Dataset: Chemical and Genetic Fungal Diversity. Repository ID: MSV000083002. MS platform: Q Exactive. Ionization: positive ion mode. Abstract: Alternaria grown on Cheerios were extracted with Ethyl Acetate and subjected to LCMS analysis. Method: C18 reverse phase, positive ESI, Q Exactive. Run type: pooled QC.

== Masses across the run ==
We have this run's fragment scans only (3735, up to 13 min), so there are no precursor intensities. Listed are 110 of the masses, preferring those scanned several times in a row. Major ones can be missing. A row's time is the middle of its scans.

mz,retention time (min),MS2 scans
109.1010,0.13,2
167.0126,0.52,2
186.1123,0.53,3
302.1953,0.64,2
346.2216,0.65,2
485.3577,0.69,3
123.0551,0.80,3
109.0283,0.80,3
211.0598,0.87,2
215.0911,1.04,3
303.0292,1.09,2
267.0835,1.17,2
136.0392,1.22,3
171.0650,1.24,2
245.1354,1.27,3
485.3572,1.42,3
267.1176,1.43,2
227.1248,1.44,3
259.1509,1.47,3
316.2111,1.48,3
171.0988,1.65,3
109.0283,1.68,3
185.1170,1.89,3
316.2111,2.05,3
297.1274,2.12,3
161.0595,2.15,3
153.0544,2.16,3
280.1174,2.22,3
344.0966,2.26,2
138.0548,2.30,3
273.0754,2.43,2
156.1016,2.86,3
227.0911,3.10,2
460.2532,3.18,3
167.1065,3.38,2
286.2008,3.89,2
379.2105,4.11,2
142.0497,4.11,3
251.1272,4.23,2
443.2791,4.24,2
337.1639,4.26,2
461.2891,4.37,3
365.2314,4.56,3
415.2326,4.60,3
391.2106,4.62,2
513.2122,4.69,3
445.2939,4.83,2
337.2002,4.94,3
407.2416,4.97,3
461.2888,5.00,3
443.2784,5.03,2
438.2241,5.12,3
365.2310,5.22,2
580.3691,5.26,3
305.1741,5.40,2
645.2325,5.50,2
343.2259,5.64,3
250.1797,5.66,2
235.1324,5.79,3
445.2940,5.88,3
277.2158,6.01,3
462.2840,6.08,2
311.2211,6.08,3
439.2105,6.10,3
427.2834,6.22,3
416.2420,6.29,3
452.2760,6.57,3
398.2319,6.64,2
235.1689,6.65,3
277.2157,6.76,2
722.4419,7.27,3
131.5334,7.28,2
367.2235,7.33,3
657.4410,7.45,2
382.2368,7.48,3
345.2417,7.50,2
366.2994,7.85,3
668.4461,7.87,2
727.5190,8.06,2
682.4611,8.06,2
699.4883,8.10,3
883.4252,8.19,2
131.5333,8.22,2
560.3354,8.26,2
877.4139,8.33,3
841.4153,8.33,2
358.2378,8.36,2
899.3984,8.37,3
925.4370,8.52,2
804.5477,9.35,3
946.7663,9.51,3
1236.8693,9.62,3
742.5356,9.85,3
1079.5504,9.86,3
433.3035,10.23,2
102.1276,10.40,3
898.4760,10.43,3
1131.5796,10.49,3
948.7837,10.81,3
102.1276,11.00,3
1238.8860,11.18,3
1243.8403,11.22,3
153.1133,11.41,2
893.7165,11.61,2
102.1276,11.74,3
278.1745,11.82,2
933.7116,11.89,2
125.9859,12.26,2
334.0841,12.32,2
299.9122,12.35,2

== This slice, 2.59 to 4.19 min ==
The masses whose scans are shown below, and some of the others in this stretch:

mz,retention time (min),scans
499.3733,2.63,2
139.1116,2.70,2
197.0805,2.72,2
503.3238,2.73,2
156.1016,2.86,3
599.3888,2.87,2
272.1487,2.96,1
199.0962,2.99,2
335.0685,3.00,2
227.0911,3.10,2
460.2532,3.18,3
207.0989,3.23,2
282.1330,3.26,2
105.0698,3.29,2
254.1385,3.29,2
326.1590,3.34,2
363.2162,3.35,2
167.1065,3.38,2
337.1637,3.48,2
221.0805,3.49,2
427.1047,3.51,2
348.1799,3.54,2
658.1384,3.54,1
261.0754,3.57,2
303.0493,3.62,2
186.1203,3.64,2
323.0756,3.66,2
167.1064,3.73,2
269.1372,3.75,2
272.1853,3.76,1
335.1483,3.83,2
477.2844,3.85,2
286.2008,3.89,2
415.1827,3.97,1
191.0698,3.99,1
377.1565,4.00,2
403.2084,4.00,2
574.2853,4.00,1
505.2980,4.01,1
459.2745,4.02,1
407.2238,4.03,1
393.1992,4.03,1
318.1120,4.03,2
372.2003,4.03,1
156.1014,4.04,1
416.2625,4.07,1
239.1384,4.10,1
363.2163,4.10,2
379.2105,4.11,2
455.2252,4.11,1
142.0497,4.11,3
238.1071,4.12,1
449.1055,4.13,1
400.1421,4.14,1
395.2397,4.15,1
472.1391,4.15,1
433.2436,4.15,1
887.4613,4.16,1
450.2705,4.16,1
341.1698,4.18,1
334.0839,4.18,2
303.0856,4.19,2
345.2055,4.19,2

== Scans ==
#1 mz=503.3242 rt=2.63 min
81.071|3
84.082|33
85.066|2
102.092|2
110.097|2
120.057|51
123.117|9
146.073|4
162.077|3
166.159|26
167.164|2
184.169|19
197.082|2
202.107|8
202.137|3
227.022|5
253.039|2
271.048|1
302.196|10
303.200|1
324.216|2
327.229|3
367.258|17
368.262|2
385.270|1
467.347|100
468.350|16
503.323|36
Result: Losses from the precursor: HCl to 467.347. By mass alone: 166.159 C11H20N+, 123.117 C9H15+.

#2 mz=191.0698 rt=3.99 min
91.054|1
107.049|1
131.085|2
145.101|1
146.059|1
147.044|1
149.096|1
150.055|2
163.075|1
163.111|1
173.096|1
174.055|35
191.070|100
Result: Tentative composition C11H11O3+. A better scan would help confirm this.

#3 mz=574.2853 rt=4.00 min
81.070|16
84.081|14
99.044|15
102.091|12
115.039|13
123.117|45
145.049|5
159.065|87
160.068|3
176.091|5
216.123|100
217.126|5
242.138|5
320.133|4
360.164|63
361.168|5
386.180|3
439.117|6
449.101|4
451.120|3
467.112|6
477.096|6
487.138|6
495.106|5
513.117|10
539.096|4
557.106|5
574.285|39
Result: Tentative composition C27H44NO12+.
Peaks:
- m/z 81.070 C6H9+
- m/z 84.081 C5H10N+
- m/z 99.044 C5H7O2+
- m/z 102.091 C5H12NO+
- m/z 115.039 C5H7O3+
- m/z 123.117 C9H15+
- m/z 145.049 C6H9O4+
- m/z 159.065 C7H11O4+
- m/z 176.091 C7H14NO4+
- m/z 216.123 C10H18NO4+
- m/z 242.138 C12H20NO4+
- m/z 360.164 C16H26NO8+
- m/z 574.285 C27H44NO12+ (precursor)

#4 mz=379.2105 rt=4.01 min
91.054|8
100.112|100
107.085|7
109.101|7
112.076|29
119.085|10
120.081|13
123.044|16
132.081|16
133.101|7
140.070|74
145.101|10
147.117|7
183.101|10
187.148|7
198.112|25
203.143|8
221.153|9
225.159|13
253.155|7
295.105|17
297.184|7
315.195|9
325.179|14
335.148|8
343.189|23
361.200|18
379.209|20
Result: Losses from the precursor: H2O to 361.200, 2 H2O to 343.189, 3 H2O to 325.179. By mass alone: 147.117 C11H15+, 145.101 C11H13+, 140.070 C7H10NO2+, 133.101 C10H13+, 132.081 C9H10N+, 123.044 C7H7O2+, 120.081 C8H10N+, 119.085 C9H11+, 112.076 C6H10NO+, 109.101 C8H13+, 107.085 C8H11+, 100.112 C6H14N+, 91.054 C7H7+.

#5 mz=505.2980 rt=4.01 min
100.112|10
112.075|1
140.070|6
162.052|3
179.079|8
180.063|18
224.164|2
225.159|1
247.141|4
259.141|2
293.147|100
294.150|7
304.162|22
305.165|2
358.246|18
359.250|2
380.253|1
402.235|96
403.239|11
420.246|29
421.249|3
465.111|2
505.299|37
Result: C24H42N4NaO6+; most likely C24H42N4O6 as [M+Na]+. No structure assigned.
Candidates for C24H42N4O6 [M+Na]+, with the chance of each:
- CCC(C)C(NC(=O)C1CCCN1C(C)=O)C(=O)N(C)C(C(=O)N(C)C(C)C(=O)O)C(C)CC (in silico), p=0.13
- none of these, p=0.87
Peaks:
- m/z 100.112 C6H14N+
- m/z 140.070 C7H10NO2+
- m/z 179.079 C7H12N2NaO2+
- m/z 180.063 C7H11NNaO3+
- m/z 293.147 C13H22N2NaO4+
- m/z 304.162 C14H23N3NaO3+
- m/z 358.246 C19H33N3NaO2+
- m/z 402.235 C20H33N3NaO4+
- m/z 420.246 C20H35N3NaO5+ (C4H7NO lost)
- m/z 505.299 C24H42N4NaO6+ (precursor)

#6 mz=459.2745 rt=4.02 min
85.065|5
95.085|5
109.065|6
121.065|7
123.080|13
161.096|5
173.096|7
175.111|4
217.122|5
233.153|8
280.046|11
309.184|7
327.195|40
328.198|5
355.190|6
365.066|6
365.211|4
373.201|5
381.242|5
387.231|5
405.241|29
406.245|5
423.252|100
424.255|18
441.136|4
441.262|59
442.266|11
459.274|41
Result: C27H39O6+; most likely C27H38O6 as [M+H]+. No structure assigned. Likely class: Steroids and steroid derivatives.
Peaks:
- m/z 85.065 C5H9O+
- m/z 95.085 C7H11+
- m/z 109.065 C7H9O+
- m/z 121.065 C8H9O+
- m/z 123.080 C8H11O+
- m/z 161.096 C11H13O+
- m/z 173.096 C12H13O+
- m/z 175.111 C12H15O+
- m/z 217.122 C14H17O2+
- m/z 233.153 C15H21O2+
- m/z 309.184 C21H25O2+
- m/z 327.195 C21H27O3+
- m/z 355.190 C22H27O4+
- m/z 365.211 C24H29O3+
- m/z 373.201 C22H29O5+ (C5H10O lost)
- m/z 381.242 C25H33O3+ (C2H6O3 lost)
- m/z 387.231 C27H31O2+
- m/z 405.241 C27H33O3+ (3 H2O lost)
- m/z 423.252 C27H35O4+ (2 H2O lost)
- m/z 441.262 C27H37O5+ (H2O lost)
- m/z 459.274 C27H39O6+ (precursor)

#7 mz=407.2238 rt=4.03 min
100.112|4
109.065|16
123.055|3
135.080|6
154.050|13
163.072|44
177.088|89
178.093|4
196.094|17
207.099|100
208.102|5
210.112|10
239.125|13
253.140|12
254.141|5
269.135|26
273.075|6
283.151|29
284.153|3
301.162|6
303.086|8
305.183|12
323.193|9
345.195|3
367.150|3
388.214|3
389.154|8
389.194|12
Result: C15H31N6O7+; most likely C15H30N6O7 as [M+H]+. No structure assigned.
Candidates for C15H30N6O7 [M+H]+, with the chance of each:
- COCOCN(COC)c1nc(N(CO)COC)nc(N(COC)COC)n1, p=0.49
- none of these, p=0.51
Peaks:
- m/z 100.112 C6H14N+
- m/z 109.065 C7H9O+
- m/z 135.080 C9H11O+
- m/z 154.050 C7H8NO3+
- m/z 163.072 C6H7N6+
- m/z 177.088 C7H9N6+
- m/z 207.099 C8H11N6O+
- m/z 210.112 C11H16NO3+
- m/z 301.162 C11H21N6O4+

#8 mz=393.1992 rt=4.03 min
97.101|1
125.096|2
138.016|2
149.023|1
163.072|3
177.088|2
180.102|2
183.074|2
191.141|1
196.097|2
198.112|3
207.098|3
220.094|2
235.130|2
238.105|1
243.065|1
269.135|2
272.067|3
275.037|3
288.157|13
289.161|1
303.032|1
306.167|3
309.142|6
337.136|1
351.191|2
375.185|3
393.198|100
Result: C18H30N2NaO6+; most likely C18H30N2O6 as [M+Na]+. No structure assigned. A better scan would help confirm this.
Candidates for C18H30N2O6 [M+Na]+, with the chance of each:
- CC(C)OCCOCc1ccc(OCC(O)CN(N=O)C(C)C)cc1O (in silico), p=0.06
- CC(C)OCCOCc1ccc(OCC(O)CN(N=O)C(C)C)c(O)c1 (in silico), p=0.03
- CC(CO)OCCOCc1ccc(OCC(O)CN(N=O)C(C)C)cc1 (in silico), p=0.03
- none of these, p=0.88
Peaks:
- m/z 97.101 C7H13+
- m/z 125.096 C8H13O+
- m/z 138.016 C4H5NNaO3+
- m/z 149.023 C8H5O3+
- m/z 163.072 C8H12NaO2+
- m/z 177.088 C9H14NaO2+
- m/z 180.102 C10H14NO2+
- m/z 183.074 C6H12N2NaO3+
- m/z 191.141 C11H20NaO+
- m/z 196.097 C10H14NO3+
- m/z 198.112 C10H16NO3+
- m/z 207.098 C10H16NaO3+
- m/z 220.094 C10H15NNaO3+
- m/z 235.130 C12H20NaO3+
- m/z 238.105 C10H17NNaO4+
- m/z 269.135 C12H22NaO5+
- m/z 288.157 C15H23NNaO3+
- m/z 306.167 C15H25NNaO4+ (C3H5NO2 lost)
- m/z 309.142 C13H22N2NaO5+ (C5H8O lost)
- m/z 337.136 C14H22N2NaO6+ (C4H8 lost)
- m/z 351.191 C18H27N2O5+
- m/z 393.198 C18H30N2NaO6+ (precursor)

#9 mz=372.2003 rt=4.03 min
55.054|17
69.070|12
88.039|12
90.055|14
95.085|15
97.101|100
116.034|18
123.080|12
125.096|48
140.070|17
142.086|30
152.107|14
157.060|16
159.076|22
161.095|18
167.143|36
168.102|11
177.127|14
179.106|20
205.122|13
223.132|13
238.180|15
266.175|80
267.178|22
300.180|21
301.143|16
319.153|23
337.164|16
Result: Tentative composition C18H30NO7+.
Peaks:
- m/z 55.054 C4H7+
- m/z 69.070 C5H9+
- m/z 95.085 C7H11+
- m/z 97.101 C7H13+
- m/z 123.080 C8H11O+
- m/z 125.096 C8H13O+
- m/z 152.107 C9H14NO+
- m/z 167.143 C11H19O+
- m/z 168.102 C9H14NO2+
- m/z 177.127 C12H17O+
- m/z 179.106 C11H15O2+
- m/z 205.122 C13H17O2+
- m/z 223.132 C13H19O3+
- m/z 238.180 C14H24NO2+
- m/z 266.175 C15H24NO3+
- m/z 300.180 C15H26NO5+ (C3H4O2 lost)
- m/z 301.143 C18H21O4+
- m/z 319.153 C18H23O5+ (2 H2O + NH3 lost)
- m/z 337.164 C18H25O6+ (H2O + NH3 lost)

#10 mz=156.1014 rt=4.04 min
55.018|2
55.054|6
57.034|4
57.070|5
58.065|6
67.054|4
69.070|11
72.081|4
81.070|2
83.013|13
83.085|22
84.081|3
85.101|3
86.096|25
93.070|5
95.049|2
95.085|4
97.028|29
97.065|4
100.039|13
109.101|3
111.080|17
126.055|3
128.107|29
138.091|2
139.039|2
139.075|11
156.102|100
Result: [M+H]+ of C8H13NO2; a weak lead is Bemegride, CCC1(C)CC(=O)NC(=O)C1 or something close to it.
Candidates for C8H13NO2 [M+H]+, with the chance of each:
- Bemegride, CCC1(C)CC(=O)NC(=O)C1, p=0.17
- 3,3-diethylpyrrolidine-2,5-dione, CCC1(CC)CC(=O)NC1=O, p=0.05
- none of these, p=0.78
Peaks:
- m/z 55.018 C3H3O+
- m/z 55.054 C4H7+
- m/z 57.034 C3H5O+ (C5H9NO lost)
- m/z 57.070 C4H9+ (C4H5NO2 lost)
- m/z 58.065 C3H8N+ (C5H6O2 lost)
- m/z 67.054 C5H7+ (C3H7NO2 lost)
- m/z 69.070 C5H9+ (C3H5NO2 lost)
- m/z 72.081 C4H10N+ (C4H4O2 lost)
- m/z 81.070 C6H9+ (C2H5NO2 lost)
- m/z 83.013 C4H3O2+ (C4H11N lost)
- m/z 83.085 C6H11+ (C2H3NO2 lost)
- m/z 84.081 C5H10N+ (C3H4O2 lost)
- m/z 85.101 C6H13+ (C2HNO2 lost)
- m/z 86.096 C5H12N+ (C3H2O2 lost)
- m/z 93.070 C7H9+ (CH5NO2 lost)
- m/z 95.049 C6H7O+ (C2H7NO lost)
- m/z 95.085 C7H11+ (CH3NO2 lost)
- m/z 97.028 C5H5O2+ (C3H9N lost)
- m/z 97.065 C6H9O+ (C2H5NO lost)
- m/z 100.039 C4H6NO2+ (C4H8 lost)
- m/z 111.080 C7H11O+ (CH3NO lost)
- m/z 126.055 C6H8NO2+ (C2H6 lost)
- m/z 128.107 C7H14NO+ (CO lost)
- m/z 138.091 C8H12NO+ (H2O lost)
- m/z 139.075 C8H11O2+ (NH3 lost)
- m/z 156.102 C8H14NO2+ (precursor)

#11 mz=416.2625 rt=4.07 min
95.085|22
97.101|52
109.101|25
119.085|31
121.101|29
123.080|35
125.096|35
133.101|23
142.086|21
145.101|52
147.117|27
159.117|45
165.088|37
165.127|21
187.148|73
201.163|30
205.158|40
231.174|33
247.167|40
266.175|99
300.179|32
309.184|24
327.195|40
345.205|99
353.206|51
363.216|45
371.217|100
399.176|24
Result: Composition C21H38NO7+; not identified further.
Peaks:
- m/z 95.085 C7H11+
- m/z 97.101 C7H13+
- m/z 109.101 C8H13+
- m/z 119.085 C9H11+
- m/z 121.101 C9H13+
- m/z 123.080 C8H11O+
- m/z 125.096 C8H13O+
- m/z 133.101 C10H13+
- m/z 145.101 C11H13+
- m/z 147.117 C11H15+
- m/z 159.117 C12H15+
- m/z 165.127 C11H17O+
- m/z 187.148 C14H19+
- m/z 201.163 C15H21+
- m/z 205.158 C14H21O+
- m/z 266.175 C15H24NO3+
- m/z 300.179 C15H26NO5+
- m/z 327.195 C21H27O3+
- m/z 345.205 C21H29O4+
- m/z 363.216 C21H31O5+ (2 H2O + NH3 lost)

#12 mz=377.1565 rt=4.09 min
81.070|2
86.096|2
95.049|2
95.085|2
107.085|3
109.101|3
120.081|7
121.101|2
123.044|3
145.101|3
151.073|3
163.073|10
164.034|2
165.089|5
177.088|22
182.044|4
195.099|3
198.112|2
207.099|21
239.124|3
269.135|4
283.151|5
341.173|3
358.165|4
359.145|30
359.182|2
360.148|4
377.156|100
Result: Candidate ion formulas, none certain: C18H26NaO7+ 0.67. If right, neutral C18H26O7, [M+Na]+. Under C18H26NaO7+: fragments: 359.145 C18H24NaO6+, 269.135 C12H22NaO5+, 239.124 C11H20NaO4+, 207.099 C10H16NaO3+, 195.099 C9H16NaO3+, 177.088 C9H14NaO2+, 165.089 C8H14NaO2+, 163.073 C8H12NaO2+, 151.073 C7H12NaO2+, 145.101 C11H13+, 123.044 C7H7O2+, 121.101 C9H13+, 109.101 C8H13+, 107.085 C8H11+, 95.085 C7H11+, 95.049 C6H7O+, 81.070 C6H9+. Losses from the precursor: H2O to 359.145.

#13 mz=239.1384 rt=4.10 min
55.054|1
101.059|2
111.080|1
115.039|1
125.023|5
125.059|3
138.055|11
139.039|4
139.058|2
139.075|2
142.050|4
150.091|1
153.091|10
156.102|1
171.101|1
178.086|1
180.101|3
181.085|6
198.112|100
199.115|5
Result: Tentative composition C12H19N2O3+.
Peaks:
- m/z 125.023 C6H5O3+
- m/z 138.055 C7H8NO2+
- m/z 139.039 C7H7O3+
- m/z 142.050 C6H8NO3+ (C6H11N lost)
- m/z 153.091 C9H13O2+ (C3H6N2O lost)
- m/z 181.085 C10H13O3+ (C2H6N2 lost)
- m/z 198.112 C10H16NO3+ (C2H3N lost)

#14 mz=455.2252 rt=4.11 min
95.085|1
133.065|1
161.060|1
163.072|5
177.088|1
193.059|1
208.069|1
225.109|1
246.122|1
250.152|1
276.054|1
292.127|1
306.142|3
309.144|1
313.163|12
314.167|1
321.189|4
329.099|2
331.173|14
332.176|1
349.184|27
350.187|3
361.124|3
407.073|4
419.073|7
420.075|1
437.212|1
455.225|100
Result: C22H32N4NaO5+; most likely C22H32N4O5 as [M+Na]+. No structure assigned. A better scan would help confirm this.
Candidates for C22H32N4O5 [M+Na]+, with the chance of each:
- CC(C)CC1NC(=O)C(C)N(C)C(=O)CNC(=O)C(C(O)c2ccccc2)N(C)C1=O, p=0.37
- none of these, p=0.63
Peaks:
- m/z 161.060 C10H9O2+
- m/z 163.072 C8H12NaO2+
- m/z 177.088 C9H14NaO2+
- m/z 225.109 C10H18NaO4+
- m/z 250.152 C11H21N3NaO2+
- m/z 306.142 C13H21N3NaO4+
- m/z 313.163 C15H22N4NaO2+
- m/z 321.189 C14H26N4NaO3+
- m/z 331.173 C15H24N4NaO3+
- m/z 349.184 C15H26N4NaO4+
- m/z 455.225 C22H32N4NaO5+ (precursor)

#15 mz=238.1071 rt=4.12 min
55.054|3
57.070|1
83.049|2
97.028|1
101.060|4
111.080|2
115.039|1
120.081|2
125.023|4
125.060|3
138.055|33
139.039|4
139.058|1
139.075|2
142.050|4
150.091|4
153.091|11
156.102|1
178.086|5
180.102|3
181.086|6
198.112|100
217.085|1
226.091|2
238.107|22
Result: C12H16NO4+; most likely C12H16NO4 as [M]+. No structure assigned.
Candidates for C12H16NO4 [M]+, with the chance of each:
- COC(=O)c1ccc[n+](CCCCC(=O)O)c1 (in silico), p=0.12
- none of these, p=0.88
Peaks:
- m/z 101.060 C5H9O2+
- m/z 125.023 C6H5O3+
- m/z 138.055 C7H8NO2+
- m/z 142.050 C6H8NO3+ (C6H8O lost)
- m/z 153.091 C9H13O2+ (C3H3NO2 lost)
- m/z 178.086 C10H12NO2+ (C2H4O2 lost)
- m/z 181.086 C10H13O3+ (C2H3NO lost)
- m/z 238.107 C12H16NO4+ (precursor)

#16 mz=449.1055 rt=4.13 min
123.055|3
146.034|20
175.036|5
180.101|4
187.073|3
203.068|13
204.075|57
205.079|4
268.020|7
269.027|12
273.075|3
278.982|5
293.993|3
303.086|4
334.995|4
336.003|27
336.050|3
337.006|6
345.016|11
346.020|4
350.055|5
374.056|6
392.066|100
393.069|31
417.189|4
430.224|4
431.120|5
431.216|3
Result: Tentative composition C20H26NaO6S2+. A better scan would help confirm this.

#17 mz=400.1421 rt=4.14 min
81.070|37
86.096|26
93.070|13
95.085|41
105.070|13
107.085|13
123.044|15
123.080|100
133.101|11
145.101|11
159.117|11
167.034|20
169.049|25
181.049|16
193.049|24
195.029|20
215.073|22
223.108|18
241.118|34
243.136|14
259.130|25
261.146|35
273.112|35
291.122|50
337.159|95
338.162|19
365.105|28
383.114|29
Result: Composition C18H26NO7S+; not identified further. A better scan would help confirm this.
Peaks:
- m/z 81.070 C6H9+
- m/z 93.070 C7H9+
- m/z 95.085 C7H11+
- m/z 105.070 C8H9+
- m/z 107.085 C8H11+
- m/z 123.044 C7H7O2+
- m/z 123.080 C8H11O+
- m/z 133.101 C10H13+
- m/z 145.101 C11H13+
- m/z 159.117 C12H15+
- m/z 167.034 C8H7O4+
- m/z 169.049 C8H9O4+
- m/z 181.049 C9H9O4+
- m/z 193.049 C10H9O4+
- m/z 195.029 C9H7O5+
- m/z 215.073 C10H15O3S+
- m/z 273.112 C16H17O4+
- m/z 291.122 C16H19O5+
- m/z 365.105 C18H21O6S+ (H2O + NH3 lost)
- m/z 383.114 C18H23O7S+ (NH3 lost)

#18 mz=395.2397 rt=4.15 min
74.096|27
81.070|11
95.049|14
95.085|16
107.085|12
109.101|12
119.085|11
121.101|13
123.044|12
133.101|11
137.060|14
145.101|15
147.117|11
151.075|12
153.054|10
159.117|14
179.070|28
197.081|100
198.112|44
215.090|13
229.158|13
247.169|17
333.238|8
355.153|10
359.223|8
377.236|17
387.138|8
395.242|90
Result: Tentative composition C22H35O6+.
Peaks:
- m/z 81.070 C6H9+
- m/z 95.049 C6H7O+
- m/z 95.085 C7H11+
- m/z 107.085 C8H11+
- m/z 109.101 C8H13+
- m/z 119.085 C9H11+
- m/z 121.101 C9H13+
- m/z 123.044 C7H7O2+
- m/z 133.101 C10H13+
- m/z 137.060 C8H9O2+
- m/z 145.101 C11H13+
- m/z 147.117 C11H15+
- m/z 151.075 C9H11O2+
- m/z 153.054 C8H9O3+
- m/z 159.117 C12H15+
- m/z 179.070 C10H11O3+
- m/z 197.081 C10H13O4+
- m/z 215.090 C10H15O5+
- m/z 229.158 C16H21O+
- m/z 247.169 C16H23O2+
- m/z 395.242 C22H35O6+ (precursor)

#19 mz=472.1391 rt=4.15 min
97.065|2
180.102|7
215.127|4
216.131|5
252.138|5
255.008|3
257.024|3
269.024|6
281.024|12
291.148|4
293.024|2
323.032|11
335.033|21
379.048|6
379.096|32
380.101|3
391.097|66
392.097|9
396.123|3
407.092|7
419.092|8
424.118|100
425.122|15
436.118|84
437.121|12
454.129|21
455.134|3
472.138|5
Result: Losses from the precursor: H2O to 454.129, 2 H2O to 436.118.

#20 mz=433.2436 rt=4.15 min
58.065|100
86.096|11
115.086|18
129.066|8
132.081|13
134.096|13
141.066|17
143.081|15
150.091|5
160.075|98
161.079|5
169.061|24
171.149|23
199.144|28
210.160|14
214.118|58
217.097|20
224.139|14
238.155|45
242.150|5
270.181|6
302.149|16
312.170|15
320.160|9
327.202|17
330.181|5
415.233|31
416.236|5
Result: Comes out with scan 14, and the two masses fit one molecule, C22H32N4O5, as [M+Na]+ there and [M+H]+ here. [M+H]+ of C22H32N4O5; a weak lead is CC(C)CC1NC(=O)C(C)N(C)C(=O)CNC(=O)C(C(O)c2ccccc2)N(C)C1=O or something close to it. Likely class: Carboxylic acids and derivatives.
Peaks:
- m/z 58.065 C3H8N+
- m/z 86.096 C5H12N+
- m/z 115.086 C5H11N2O+
- m/z 129.066 C5H9N2O2+
- m/z 132.081 C9H10N+
- m/z 134.096 C9H12N+
- m/z 141.066 C6H9N2O2+
- m/z 143.081 C6H11N2O2+
- m/z 150.091 C9H12NO+
- m/z 160.075 C10H10NO+
- m/z 169.061 C7H9N2O3+
- m/z 171.149 C9H19N2O+
- m/z 199.144 C10H19N2O2+
- m/z 210.160 C11H20N3O+
- m/z 214.118 C9H16N3O3+
- m/z 217.097 C12H13N2O2+
- m/z 224.139 C11H18N3O2+
- m/z 238.155 C12H20N3O2+
- m/z 242.150 C11H20N3O3+
- m/z 270.181 C13H24N3O3+
- m/z 302.149 C16H20N3O3+
- m/z 312.170 C18H22N3O2+
- m/z 320.160 C16H22N3O4+
- m/z 327.202 C15H27N4O4+
- m/z 330.181 C18H24N3O3+
- m/z 415.233 C22H31N4O4+ (H2O lost)

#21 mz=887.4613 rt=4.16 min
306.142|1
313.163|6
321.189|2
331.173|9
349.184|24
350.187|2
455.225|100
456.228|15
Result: Comes out with scan 20, and together they fit one molecule, C22H32N4O5, as [M+H]+ there and [2M+Na]+ here. [2M+Na]+ of C22H32N4O5; a weak lead is CC(C)CC1NC(=O)C(C)N(C)C(=O)CNC(=O)C(C(O)c2ccccc2)N(C)C1=O or something close to it. Likely class: Carboxylic acids and derivatives. This ion alone may not settle the call.

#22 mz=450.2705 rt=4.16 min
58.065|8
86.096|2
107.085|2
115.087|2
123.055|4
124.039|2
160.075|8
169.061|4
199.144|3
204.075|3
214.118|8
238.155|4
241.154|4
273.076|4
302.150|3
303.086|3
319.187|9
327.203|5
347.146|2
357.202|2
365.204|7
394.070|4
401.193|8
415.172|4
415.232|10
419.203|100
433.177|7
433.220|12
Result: Appears at about the same time as scan 20, and together they fit one molecule, C22H32N4O5, as [M+H]+ there and [M+NH4]+ here. So this ion is probably C22H36N5O5+.

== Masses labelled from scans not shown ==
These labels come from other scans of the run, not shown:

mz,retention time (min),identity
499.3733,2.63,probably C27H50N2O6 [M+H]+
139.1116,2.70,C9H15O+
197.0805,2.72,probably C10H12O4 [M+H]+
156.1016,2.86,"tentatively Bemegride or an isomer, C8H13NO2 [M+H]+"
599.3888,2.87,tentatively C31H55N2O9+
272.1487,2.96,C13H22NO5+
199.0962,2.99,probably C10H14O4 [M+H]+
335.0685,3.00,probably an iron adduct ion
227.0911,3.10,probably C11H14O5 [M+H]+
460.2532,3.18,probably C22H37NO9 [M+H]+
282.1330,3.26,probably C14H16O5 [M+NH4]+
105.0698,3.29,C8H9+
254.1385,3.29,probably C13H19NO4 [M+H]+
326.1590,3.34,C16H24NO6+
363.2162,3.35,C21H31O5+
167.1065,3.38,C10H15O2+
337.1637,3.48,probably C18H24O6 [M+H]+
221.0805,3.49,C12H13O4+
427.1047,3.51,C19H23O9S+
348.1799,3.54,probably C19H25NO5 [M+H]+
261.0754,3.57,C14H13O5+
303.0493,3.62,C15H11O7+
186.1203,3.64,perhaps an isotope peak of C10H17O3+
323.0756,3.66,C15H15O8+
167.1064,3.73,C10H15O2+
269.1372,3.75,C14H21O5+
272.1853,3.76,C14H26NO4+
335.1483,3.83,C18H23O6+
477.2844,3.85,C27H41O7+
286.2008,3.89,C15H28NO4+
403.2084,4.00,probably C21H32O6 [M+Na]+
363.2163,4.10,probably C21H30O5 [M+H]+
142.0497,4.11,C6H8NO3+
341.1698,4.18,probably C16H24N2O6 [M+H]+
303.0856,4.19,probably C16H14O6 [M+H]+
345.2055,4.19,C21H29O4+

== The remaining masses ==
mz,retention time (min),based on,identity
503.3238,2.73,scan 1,unknown
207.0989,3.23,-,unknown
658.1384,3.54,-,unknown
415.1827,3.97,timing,probably [M+2Na-H]+ of the molecule that gives 393.1992 (C18H30N2O6)
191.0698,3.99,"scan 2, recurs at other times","tentatively C11H11O3+ (perhaps background, or a peak's tail)"
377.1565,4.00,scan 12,unknown
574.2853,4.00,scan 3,tentatively C27H44NO12+
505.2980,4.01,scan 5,probably C24H42N4O6 [M+Na]+
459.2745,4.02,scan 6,probably C27H38O6 [M+H]+
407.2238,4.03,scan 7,probably C15H30N6O7 [M+H]+
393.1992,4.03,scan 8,probably C18H30N2O6 [M+Na]+
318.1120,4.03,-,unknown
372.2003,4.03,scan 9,tentatively C18H30NO7+
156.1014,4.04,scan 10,"tentatively Bemegride or an isomer, C8H13NO2 [M+H]+"
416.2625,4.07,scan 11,C21H38NO7+
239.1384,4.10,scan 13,tentatively C12H19N2O3+
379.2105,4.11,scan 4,unknown
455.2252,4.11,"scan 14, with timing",probably [M+Na]+ of the molecule that gives 433.2436 (C22H32N4O5)
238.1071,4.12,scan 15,probably C12H16NO4 [M]+
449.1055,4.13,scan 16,tentatively C20H26NaO6S2+
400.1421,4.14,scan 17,probably C18H26NO7S+
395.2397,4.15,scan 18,tentatively C22H35O6+
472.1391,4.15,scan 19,unknown
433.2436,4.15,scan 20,"tentatively CC(C)CC1NC(=O)C(C)N(C)C(=O)CNC(=O)C(C(O)c2ccccc2)N(C)C1=O or an isomer, C22H32N4O5 [M+H]+"
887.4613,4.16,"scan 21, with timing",probably [2M+Na]+ of the molecule that gives 433.2436 (C22H32N4O5)
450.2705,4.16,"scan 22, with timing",probably [M+NH4]+ of the molecule that gives 433.2436 (C22H32N4O5)
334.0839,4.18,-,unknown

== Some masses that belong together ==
- At 4.03 min, 2 masses probably come from one molecule, C18H30N2O6: 393.1992 [M+Na]+ and 415.1827 [M+2Na-H]+.
- At 4.15 min, 4 masses probably come from one molecule, tentatively CC(C)CC1NC(=O)C(C)N(C)C(=O)CNC(=O)C(C(O)c2ccccc2)N(C)C1=O or an isomer (C22H32N4O5): 433.2436 [M+H]+, 455.2252 [M+Na]+, 450.2705 [M+NH4]+ and 887.4613 [2M+Na]+.